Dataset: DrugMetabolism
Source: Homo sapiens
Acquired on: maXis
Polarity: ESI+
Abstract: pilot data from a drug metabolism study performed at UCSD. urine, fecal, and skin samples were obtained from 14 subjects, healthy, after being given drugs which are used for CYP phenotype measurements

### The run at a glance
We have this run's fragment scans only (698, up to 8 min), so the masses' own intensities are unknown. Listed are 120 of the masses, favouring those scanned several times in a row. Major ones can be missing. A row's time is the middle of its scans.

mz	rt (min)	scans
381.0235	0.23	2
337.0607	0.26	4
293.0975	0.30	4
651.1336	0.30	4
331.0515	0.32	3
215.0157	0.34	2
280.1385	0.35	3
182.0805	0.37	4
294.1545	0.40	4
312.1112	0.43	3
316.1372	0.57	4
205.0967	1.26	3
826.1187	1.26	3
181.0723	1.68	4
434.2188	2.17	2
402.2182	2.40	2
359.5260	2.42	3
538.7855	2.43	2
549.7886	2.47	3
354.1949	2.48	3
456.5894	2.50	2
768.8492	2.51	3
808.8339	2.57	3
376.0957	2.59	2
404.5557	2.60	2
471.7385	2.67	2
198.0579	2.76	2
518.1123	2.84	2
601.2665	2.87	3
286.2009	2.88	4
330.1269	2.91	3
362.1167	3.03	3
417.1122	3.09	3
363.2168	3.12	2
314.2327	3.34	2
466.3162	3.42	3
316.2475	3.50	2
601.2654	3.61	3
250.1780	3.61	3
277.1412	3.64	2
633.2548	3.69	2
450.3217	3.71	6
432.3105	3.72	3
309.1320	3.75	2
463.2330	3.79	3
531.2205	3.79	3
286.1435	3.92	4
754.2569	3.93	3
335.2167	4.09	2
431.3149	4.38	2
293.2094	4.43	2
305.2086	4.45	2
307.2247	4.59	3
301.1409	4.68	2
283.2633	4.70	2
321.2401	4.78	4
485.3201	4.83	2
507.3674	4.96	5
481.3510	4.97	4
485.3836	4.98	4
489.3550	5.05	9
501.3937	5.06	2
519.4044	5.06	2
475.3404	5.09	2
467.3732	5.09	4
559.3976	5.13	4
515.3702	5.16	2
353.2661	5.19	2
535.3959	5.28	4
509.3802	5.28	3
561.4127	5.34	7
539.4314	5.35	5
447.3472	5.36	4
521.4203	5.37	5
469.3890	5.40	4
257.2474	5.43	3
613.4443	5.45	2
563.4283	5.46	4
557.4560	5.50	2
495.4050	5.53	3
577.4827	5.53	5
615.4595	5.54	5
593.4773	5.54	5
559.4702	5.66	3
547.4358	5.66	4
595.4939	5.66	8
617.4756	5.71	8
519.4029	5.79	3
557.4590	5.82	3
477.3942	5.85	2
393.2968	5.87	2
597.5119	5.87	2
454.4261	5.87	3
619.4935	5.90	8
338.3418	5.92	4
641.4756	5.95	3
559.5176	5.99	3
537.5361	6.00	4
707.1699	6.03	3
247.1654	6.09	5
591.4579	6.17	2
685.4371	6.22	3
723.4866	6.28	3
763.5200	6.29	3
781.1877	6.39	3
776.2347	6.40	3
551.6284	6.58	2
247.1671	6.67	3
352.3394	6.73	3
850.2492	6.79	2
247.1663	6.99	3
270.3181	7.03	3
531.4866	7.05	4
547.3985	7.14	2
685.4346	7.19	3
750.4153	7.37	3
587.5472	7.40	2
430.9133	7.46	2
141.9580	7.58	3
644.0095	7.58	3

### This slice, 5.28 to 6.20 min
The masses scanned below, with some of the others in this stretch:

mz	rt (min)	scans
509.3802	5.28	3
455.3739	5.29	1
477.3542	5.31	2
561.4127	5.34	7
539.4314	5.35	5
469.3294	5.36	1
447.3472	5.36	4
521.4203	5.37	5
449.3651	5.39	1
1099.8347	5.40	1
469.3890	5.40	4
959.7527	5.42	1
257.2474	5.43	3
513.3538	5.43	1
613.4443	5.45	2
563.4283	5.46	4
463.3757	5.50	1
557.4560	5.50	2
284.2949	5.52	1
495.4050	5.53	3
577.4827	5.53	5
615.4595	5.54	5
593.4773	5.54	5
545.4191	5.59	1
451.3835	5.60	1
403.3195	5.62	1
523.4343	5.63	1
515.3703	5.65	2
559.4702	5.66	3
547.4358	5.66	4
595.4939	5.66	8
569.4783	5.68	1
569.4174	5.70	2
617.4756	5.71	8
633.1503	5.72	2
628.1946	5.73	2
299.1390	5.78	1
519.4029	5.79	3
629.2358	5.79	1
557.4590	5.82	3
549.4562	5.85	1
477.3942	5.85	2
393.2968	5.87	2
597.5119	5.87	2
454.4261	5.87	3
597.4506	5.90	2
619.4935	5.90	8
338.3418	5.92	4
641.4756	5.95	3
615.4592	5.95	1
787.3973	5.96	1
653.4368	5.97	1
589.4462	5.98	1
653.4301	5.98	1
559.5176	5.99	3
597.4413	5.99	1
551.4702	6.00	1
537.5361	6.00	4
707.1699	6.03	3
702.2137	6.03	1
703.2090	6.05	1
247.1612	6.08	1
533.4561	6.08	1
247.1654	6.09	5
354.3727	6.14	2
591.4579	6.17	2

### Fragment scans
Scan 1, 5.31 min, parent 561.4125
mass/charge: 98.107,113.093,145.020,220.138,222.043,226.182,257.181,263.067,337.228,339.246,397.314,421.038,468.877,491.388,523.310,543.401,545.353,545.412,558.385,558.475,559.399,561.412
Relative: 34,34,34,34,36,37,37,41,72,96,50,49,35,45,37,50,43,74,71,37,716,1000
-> Tentative composition C34H57O6+. This scan alone may not settle the call.

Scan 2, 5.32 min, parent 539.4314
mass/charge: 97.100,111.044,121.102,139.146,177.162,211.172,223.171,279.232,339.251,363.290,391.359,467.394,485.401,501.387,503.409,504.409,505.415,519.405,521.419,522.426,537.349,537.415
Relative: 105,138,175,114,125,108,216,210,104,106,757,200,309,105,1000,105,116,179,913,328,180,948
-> Tentative composition C32H59O6+. (p = 0.72).
Assigned peaks:
- 97.100 C7H13+
- 111.044 C6H7O2+
- 121.102 C9H13+
- 177.162 C13H21+
- 223.171 C14H23O2+
- 279.232 C18H31O2+
- 339.251 C20H35O4+
- 363.290 C23H39O3+
- 391.359 C26H47O2+
- 485.401 C32H53O3+ (3 H2O lost)
- 503.409 C32H55O4+ (2 H2O lost)
- 521.419 C32H57O5+ (H2O lost)

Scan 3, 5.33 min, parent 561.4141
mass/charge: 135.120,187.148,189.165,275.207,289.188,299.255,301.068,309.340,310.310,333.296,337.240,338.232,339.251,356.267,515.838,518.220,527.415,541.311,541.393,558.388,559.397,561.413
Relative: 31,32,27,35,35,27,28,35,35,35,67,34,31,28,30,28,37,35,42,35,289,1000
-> Tentative composition C34H57O6+. This scan alone may not settle the call.

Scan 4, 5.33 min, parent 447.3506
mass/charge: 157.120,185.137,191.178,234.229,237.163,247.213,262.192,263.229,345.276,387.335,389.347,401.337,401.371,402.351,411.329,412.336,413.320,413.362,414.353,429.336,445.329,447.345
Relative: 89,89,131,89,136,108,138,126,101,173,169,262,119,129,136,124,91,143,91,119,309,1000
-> Tentative composition C28H47O4+. This scan alone may not settle the call.

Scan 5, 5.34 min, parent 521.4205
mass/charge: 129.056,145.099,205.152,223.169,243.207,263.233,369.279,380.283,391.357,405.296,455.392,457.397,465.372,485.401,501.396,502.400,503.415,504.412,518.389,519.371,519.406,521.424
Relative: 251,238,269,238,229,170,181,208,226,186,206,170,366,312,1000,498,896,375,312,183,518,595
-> Tentative composition C32H57O5+. This scan alone may not settle the call.

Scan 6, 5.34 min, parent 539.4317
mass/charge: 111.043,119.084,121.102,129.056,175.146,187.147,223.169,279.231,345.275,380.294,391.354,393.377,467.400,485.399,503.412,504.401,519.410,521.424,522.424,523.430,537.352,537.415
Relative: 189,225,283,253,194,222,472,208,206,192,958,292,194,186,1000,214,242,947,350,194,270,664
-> Tentative composition C32H59O6+. This scan alone may not settle the call. (p = 0.78).
Assigned peaks:
- 111.043 C6H7O2+
- 119.084 C9H11+
- 121.102 C9H13+
- 129.056 C6H9O3+
- 187.147 C14H19+
- 223.169 C14H23O2+
- 279.231 C18H31O2+
- 391.354 C26H47O2+
- 393.377 C26H49O2+
- 485.399 C32H53O3+ (3 H2O lost)
- 503.412 C32H55O4+ (2 H2O lost)
- 521.424 C32H57O5+ (H2O lost)

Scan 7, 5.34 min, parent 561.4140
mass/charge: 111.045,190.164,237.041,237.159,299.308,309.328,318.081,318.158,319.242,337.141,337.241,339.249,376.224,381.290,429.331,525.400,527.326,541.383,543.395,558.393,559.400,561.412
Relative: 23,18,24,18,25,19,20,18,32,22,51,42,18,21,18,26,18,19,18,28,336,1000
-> Tentative composition C32H58NaO6+. This scan alone may not settle the call.

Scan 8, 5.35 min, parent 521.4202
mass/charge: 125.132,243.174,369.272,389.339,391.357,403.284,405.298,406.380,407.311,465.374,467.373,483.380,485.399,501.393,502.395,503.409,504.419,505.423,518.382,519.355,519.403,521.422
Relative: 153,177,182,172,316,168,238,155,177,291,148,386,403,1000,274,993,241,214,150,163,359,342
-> Tentative composition C32H57O5+. This scan alone may not settle the call.

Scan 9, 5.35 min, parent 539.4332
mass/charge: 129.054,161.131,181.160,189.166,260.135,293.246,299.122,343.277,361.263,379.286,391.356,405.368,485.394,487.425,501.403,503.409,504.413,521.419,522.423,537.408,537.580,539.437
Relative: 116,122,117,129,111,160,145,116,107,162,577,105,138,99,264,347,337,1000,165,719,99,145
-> Tentative composition C32H59O6+. This scan alone may not settle the call. (p = 0.78).
Assigned peaks:
- 129.054 C6H9O3+
- 161.131 C12H17+
- 181.160 C12H21O+
- 293.246 C19H33O2+
- 379.286 C23H39O4+
- 391.356 C26H47O2+
- 405.368 C27H49O2+
- 485.394 C32H53O3+ (3 H2O lost)
- 503.409 C32H55O4+ (2 H2O lost)
- 521.419 C32H57O5+ (H2O lost)

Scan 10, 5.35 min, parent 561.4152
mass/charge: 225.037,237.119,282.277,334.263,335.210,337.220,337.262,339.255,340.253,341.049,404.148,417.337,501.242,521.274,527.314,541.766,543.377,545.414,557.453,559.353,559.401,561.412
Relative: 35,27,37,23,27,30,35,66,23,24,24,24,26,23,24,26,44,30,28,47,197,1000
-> Tentative composition C34H57O6+. This scan alone may not settle the call.

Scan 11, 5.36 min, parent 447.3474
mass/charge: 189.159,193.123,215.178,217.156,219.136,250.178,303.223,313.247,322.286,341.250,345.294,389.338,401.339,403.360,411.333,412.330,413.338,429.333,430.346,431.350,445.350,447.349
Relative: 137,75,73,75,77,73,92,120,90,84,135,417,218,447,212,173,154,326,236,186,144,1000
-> Tentative composition C28H47O4+. (p = 0.86).
Assigned peaks:
- 193.123 C12H17O2+
- 215.178 C16H23+
- 217.156 C15H21O+
- 219.136 C14H19O2+
- 389.338 C26H45O2+ (C2H2O2 lost)
- 401.339 C27H45O2+ (CH2O2 lost)
- 403.360 C27H47O2+ (CO2 lost)
- 429.333 C28H45O3+ (H2O lost)
- 447.349 C28H47O4+ (precursor)

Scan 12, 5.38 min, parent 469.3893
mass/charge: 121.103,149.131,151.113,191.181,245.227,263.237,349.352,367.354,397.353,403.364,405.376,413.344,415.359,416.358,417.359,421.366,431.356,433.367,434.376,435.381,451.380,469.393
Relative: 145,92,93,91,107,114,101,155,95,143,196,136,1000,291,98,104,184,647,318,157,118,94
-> Tentative composition C28H53O5+. (p = 0.78).
Assigned peaks:
- 149.131 C11H17+
- 151.113 C10H15O+
- 191.181 C14H23+
- 245.227 C18H29+
- 263.237 C18H31O+
- 367.354 C24H47O2+
- 405.376 C27H49O2+ (CH2O2 + H2O lost)
- 415.359 C28H47O2+ (3 H2O lost)
- 421.366 C27H49O3+ (CH4O2 lost)
- 433.367 C28H49O3+ (2 H2O lost)
- 451.380 C28H51O4+ (H2O lost)
- 469.393 C28H53O5+ (precursor)

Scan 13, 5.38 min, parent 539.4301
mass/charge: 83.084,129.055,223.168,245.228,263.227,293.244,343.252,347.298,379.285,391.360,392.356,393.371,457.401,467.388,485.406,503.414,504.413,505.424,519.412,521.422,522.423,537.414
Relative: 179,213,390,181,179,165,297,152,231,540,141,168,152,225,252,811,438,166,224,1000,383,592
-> Tentative composition C32H59O6+. (p = 0.72).
Assigned peaks:
- 129.055 C6H9O3+
- 223.168 C14H23O2+
- 245.228 C18H29+
- 379.285 C23H39O4+
- 391.360 C26H47O2+
- 393.371 C26H49O2+
- 457.401 C31H53O2+
- 467.388 C32H51O2+
- 503.414 C32H55O4+ (2 H2O lost)
- 521.422 C32H57O5+ (H2O lost)

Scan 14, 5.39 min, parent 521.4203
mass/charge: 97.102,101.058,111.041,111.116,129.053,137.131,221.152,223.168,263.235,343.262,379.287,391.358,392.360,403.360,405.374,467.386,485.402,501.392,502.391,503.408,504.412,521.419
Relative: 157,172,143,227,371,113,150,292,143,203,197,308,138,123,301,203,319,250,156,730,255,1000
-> Tentative composition C32H57O5+. This scan alone may not settle the call. (p = 0.77).
Assigned peaks:
- 97.102 C7H13+
- 111.116 C8H15+
- 129.053 C6H9O3+
- 221.152 C14H21O2+
- 223.168 C14H23O2+
- 263.235 C18H31O+
- 379.287 C23H39O4+
- 391.358 C26H47O2+
- 403.360 C27H47O2+
- 405.374 C27H49O2+
- 467.386 C32H51O2+ (3 H2O lost)
- 485.402 C32H53O3+ (2 H2O lost)
- 503.408 C32H55O4+ (H2O lost)
- 521.419 C32H57O5+ (precursor)

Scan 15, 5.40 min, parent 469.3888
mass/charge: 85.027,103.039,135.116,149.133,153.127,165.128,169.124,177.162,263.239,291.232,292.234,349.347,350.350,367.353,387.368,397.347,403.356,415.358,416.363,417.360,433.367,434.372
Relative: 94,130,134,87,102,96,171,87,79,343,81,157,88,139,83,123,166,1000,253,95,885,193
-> Tentative composition C28H53O5+. (p = 0.74).
Assigned peaks:
- 85.027 C4H5O2+
- 103.039 C4H7O3+
- 135.116 C10H15+
- 149.133 C11H17+
- 153.127 C10H17O+
- 165.128 C11H17O+
- 169.124 C10H17O2+
- 177.162 C13H21+
- 263.239 C18H31O+
- 349.347 C24H45O+
- 397.347 C28H45O+
- 403.356 C27H47O2+
- 415.358 C28H47O2+ (3 H2O lost)
- 433.367 C28H49O3+ (2 H2O lost)

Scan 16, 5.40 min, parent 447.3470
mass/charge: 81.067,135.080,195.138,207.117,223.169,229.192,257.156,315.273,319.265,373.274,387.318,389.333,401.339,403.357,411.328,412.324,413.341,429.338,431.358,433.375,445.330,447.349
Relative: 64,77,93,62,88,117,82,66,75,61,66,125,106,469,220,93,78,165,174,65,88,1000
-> Tentative composition C28H47O4+. (p = 0.80).
Assigned peaks:
- 135.080 C9H11O+
- 195.138 C12H19O2+
- 207.117 C16H15+
- 223.169 C14H23O2+
- 319.265 C21H35O2+
- 373.274 C24H37O3+ (C4H10O lost)
- 401.339 C27H45O2+ (CH2O2 lost)
- 403.357 C27H47O2+ (CO2 lost)
- 411.328 C28H43O2+ (2 H2O lost)
- 429.338 C28H45O3+ (H2O lost)
- 447.349 C28H47O4+ (precursor)

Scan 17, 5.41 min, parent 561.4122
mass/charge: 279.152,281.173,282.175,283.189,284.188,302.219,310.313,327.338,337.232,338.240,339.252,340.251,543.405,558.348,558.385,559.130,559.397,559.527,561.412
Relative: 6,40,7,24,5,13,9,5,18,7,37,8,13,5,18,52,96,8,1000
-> Tentative composition C32H58NaO6+. This scan alone may not settle the call.

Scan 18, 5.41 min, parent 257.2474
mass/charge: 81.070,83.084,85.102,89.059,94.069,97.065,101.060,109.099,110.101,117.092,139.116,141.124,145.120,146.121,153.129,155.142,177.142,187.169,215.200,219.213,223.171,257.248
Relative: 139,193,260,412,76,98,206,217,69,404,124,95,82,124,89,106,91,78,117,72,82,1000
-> Ion C16H33O2+, likely [M+H]+ of C16H32O2; structure open. (p = 0.91). Likely class: Fatty Acyls.
Assigned peaks:
- 81.070 C6H9+
- 83.084 C6H11+
- 85.102 C6H13+
- 97.065 C6H9O+
- 101.060 C5H9O2+
- 117.092 C6H13O2+
- 155.142 C10H19O+
- 187.169 C11H23O2+ (C5H10 lost)
- 215.200 C13H27O2+ (C3H6 lost)
- 257.248 C16H33O2+ (precursor)
Possible structures for C16H32O2 [M+H]+ (probability):
- 0.10 Methyl pentadecanoate, CCCCCCCCCCCCCCC(=O)OC
- 0.04 Palmitic acid, CCCCCCCCCCCCCCCC(=O)O
- 0.86 other

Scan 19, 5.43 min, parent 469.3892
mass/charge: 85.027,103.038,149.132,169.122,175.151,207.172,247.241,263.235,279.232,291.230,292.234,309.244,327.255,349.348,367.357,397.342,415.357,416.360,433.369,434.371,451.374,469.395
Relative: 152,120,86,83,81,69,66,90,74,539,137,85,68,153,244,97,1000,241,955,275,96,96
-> Tentative composition C28H53O5+. (p = 0.74).
Assigned peaks:
- 85.027 C4H5O2+
- 103.038 C4H7O3+
- 149.132 C11H17+
- 169.122 C10H17O2+
- 207.172 C14H23O+
- 247.241 C18H31+
- 263.235 C18H31O+
- 279.232 C18H31O2+
- 309.244 C19H33O3+
- 327.255 C19H35O4+
- 349.348 C24H45O+
- 367.357 C24H47O2+
- 415.357 C28H47O2+ (3 H2O lost)
- 433.369 C28H49O3+ (2 H2O lost)
- 451.374 C28H51O4+ (H2O lost)

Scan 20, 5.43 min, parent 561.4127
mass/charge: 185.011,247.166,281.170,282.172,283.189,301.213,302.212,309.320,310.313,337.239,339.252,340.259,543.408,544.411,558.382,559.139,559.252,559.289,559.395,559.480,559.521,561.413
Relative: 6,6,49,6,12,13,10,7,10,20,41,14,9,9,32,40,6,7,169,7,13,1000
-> Tentative composition C32H58NaO6+. This scan alone may not settle the call.

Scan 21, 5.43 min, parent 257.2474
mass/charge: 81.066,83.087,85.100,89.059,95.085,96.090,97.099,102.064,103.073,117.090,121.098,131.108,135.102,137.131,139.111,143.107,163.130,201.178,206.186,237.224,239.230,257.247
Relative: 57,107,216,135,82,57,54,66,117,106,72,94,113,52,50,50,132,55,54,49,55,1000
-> Ion C16H33O2+, likely [M+H]+ of C16H32O2; structure open.

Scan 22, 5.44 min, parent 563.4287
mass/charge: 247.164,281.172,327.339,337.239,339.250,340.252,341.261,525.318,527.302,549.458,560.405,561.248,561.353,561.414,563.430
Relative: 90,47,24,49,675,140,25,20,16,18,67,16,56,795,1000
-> Ion C32H60NaO6+, likely [M+Na]+ of C32H60O6; structure open.

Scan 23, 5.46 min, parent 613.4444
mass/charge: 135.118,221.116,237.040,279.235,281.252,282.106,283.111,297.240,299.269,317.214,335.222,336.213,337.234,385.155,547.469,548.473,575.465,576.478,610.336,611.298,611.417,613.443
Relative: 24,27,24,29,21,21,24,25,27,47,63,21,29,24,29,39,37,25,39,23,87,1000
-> Tentative composition C36H62NaO6+. This ion alone may not settle the call.

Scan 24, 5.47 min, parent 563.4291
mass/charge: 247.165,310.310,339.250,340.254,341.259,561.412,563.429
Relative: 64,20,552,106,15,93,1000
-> Tentative composition C32H60NaO6+. (p = 0.59).
Assigned peaks:
- 247.165 C14H24NaO2+
- 563.429 C32H60NaO6+ (precursor)

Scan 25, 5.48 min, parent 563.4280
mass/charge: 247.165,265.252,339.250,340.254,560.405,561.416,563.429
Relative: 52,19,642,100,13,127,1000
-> Tentative composition C32H60NaO6+. (p = 0.59).
Assigned peaks:
- 247.165 C14H24NaO2+
- 563.429 C32H60NaO6+ (precursor)

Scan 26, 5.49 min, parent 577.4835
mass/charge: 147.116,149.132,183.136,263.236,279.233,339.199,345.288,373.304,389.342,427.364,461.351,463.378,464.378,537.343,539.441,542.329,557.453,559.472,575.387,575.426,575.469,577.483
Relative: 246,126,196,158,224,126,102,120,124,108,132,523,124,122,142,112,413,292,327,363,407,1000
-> Tentative composition C36H65O5+.

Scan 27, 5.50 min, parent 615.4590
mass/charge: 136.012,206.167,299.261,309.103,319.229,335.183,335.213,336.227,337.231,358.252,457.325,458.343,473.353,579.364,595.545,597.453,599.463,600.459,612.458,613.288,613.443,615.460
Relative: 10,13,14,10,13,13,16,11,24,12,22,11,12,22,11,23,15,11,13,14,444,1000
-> Tentative composition C36H64NaO6+.

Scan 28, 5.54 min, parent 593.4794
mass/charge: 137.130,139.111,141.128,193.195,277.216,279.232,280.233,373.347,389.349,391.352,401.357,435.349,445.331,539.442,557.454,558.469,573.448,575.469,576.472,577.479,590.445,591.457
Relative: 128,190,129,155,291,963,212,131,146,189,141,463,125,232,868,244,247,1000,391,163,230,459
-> The ion is C36H65O6+. (p = 0.95).
Assigned peaks:
- 139.111 C9H15O+
- 141.128 C9H17O+
- 193.195 C14H25+
- 277.216 C18H29O2+
- 279.232 C18H31O2+
- 373.347 C26H45O+
- 435.349 C27H47O4+
- 539.442 C36H59O3+ (3 H2O lost)
- 557.454 C36H61O4+ (2 H2O lost)
- 575.469 C36H63O5+ (H2O lost)

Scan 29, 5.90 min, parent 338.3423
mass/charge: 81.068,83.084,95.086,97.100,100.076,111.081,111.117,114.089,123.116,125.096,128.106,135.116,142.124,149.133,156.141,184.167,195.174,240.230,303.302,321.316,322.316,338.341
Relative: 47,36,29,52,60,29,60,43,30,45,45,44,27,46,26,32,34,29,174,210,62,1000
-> Lipid FA 22:1 amide (C22H43NO, [M+H]+); chains and positions are not fixed. (p = 0.95).
Assigned peaks:
- 81.068 C6H9+
- 83.084 C6H11+
- 95.086 C7H11+
- 97.100 C7H13+
- 100.076 C5H10NO+
- 111.081 C7H11O+
- 111.117 C8H15+
- 123.116 C9H15+
- 125.096 C8H13O+
- 128.106 C7H14NO+
- 135.116 C10H15+
- 149.133 C11H17+
- 195.174 C13H23O+
- 240.230 C15H30NO+ (C7H14 lost)
- 303.302 C22H39+ (H2O + NH3 lost)
- 321.316 C22H41O+ (NH3 lost)
- 338.341 C22H44NO+ (precursor)

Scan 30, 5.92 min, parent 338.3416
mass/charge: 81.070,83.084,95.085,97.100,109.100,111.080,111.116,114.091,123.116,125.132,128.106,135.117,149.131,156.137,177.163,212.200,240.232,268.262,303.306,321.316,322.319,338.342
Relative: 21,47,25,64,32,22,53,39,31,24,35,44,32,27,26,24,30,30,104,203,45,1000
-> Lipid FA 22:1 amide (C22H43NO, [M+H]+), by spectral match.
Assigned peaks:
- 81.070 C6H9+
- 83.084 C6H11+
- 95.085 C7H11+
- 97.100 C7H13+
- 109.100 C8H13+
- 111.080 C7H11O+
- 111.116 C8H15+
- 114.091 C6H12NO+
- 123.116 C9H15+
- 125.132 C9H17+
- 128.106 C7H14NO+
- 135.117 C10H15+
- 149.131 C11H17+
- 156.137 C9H18NO+
- 177.163 C13H21+
- 212.200 C13H26NO+
- 240.232 C15H30NO+ (C7H14 lost)
- 268.262 C17H34NO+ (C5H10 lost)
- 303.306 C22H39+ (H2O + NH3 lost)
- 321.316 C22H41O+ (NH3 lost)
- 338.342 C22H44NO+ (precursor)

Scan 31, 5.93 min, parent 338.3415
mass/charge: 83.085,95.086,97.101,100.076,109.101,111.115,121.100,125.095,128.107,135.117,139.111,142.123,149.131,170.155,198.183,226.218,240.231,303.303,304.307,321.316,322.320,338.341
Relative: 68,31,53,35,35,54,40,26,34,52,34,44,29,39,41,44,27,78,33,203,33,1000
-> FA 22:1 amide, C22H43NO, [M+H]+ (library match).
Assigned peaks:
- 83.085 C6H11+
- 95.086 C7H11+
- 97.101 C7H13+
- 100.076 C5H10NO+
- 109.101 C8H13+
- 111.115 C8H15+
- 121.100 C9H13+
- 125.095 C8H13O+
- 128.107 C7H14NO+
- 135.117 C10H15+
- 139.111 C9H15O+
- 142.123 C8H16NO+
- 149.131 C11H17+
- 170.155 C10H20NO+
- 226.218 C14H28NO+
- 240.231 C15H30NO+ (C7H14 lost)
- 303.303 C22H39+ (H2O + NH3 lost)
- 321.316 C22H41O+ (NH3 lost)
- 338.341 C22H44NO+ (precursor)

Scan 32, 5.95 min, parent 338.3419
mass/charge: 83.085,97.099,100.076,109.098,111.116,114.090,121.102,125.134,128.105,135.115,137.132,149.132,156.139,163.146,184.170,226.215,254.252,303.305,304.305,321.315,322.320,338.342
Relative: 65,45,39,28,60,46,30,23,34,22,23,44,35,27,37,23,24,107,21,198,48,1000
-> Lipid FA 22:1 amide (C22H43NO, [M+H]+), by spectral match.
Assigned peaks:
- 83.085 C6H11+
- 100.076 C5H10NO+
- 111.116 C8H15+
- 114.090 C6H12NO+
- 121.102 C9H13+
- 125.134 C9H17+
- 135.115 C10H15+
- 137.132 C10H17+
- 149.132 C11H17+
- 156.139 C9H18NO+
- 163.146 C12H19+
- 184.170 C11H22NO+
- 226.215 C14H28NO+
- 303.305 C22H39+ (H2O + NH3 lost)
- 321.315 C22H41O+ (NH3 lost)
- 338.342 C22H44NO+ (precursor)

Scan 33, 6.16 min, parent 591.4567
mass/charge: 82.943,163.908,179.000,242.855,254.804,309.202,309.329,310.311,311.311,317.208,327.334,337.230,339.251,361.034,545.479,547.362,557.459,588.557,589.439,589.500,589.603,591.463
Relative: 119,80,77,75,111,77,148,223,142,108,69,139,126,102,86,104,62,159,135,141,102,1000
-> Tentative composition C36H63O6+. This scan alone may not settle the call. Much of the strong signal is not assigned to this ion.

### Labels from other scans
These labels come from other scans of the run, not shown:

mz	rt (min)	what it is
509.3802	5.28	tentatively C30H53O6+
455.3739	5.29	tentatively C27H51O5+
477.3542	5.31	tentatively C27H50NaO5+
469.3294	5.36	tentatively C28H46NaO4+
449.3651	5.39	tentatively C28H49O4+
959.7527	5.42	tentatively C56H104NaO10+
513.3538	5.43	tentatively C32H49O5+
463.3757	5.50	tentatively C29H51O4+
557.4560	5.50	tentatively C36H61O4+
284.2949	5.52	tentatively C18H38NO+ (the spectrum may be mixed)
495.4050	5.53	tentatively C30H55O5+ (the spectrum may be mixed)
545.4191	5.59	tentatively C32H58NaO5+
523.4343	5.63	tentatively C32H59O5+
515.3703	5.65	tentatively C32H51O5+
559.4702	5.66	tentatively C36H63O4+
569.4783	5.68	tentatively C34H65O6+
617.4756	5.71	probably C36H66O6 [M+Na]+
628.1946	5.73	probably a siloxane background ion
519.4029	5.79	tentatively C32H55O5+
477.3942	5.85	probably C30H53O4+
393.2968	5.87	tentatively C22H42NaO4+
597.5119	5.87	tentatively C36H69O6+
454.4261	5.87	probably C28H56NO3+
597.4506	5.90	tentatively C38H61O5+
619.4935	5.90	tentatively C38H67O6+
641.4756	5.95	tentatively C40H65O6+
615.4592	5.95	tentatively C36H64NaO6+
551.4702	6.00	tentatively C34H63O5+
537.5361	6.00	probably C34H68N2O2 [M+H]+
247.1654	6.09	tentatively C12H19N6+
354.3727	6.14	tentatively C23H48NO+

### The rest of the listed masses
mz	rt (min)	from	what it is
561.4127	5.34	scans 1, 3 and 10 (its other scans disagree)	tentatively C34H57O6+
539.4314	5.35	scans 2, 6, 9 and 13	tentatively C32H59O6+
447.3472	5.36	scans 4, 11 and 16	tentatively C28H47O4+
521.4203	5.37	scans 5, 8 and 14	tentatively C32H57O5+
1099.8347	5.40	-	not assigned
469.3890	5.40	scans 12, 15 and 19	tentatively C28H53O5+
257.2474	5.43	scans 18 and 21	probably C16H32O2 [M+H]+
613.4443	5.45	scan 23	tentatively C36H62NaO6+
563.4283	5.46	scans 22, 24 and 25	probably C32H60O6 [M+Na]+
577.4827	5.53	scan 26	tentatively C36H65O5+
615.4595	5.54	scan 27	tentatively C36H64NaO6+
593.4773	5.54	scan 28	C36H65O6+
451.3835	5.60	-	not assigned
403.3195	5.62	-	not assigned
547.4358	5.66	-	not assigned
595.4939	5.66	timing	probably [M+H]+ of the molecule that gives 617.4756 (C36H66O6)
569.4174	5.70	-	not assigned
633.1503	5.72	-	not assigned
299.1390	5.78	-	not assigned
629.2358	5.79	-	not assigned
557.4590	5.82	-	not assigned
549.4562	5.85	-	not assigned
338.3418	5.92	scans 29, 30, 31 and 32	FA 22:1 amide, C22H43NO [M+H]+, usually a lab contaminant
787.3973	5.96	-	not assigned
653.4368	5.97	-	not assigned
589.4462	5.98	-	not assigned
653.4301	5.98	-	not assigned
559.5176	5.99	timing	probably [M+Na]+ of the molecule that gives 537.5361 (C34H68N2O2)
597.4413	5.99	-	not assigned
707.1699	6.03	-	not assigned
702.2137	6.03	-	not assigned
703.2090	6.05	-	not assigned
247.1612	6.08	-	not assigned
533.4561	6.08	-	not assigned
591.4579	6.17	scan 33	tentatively C36H63O6+ (the spectrum may be mixed)

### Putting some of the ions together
- At 5.71 min, 2 masses probably come from one molecule, C36H66O6: 617.4756 [M+Na]+ and 595.4939 [M+H]+.
- At 6.00 min, 2 masses probably come from one molecule, C34H68N2O2: 537.5361 [M+H]+ and 559.5176 [M+Na]+.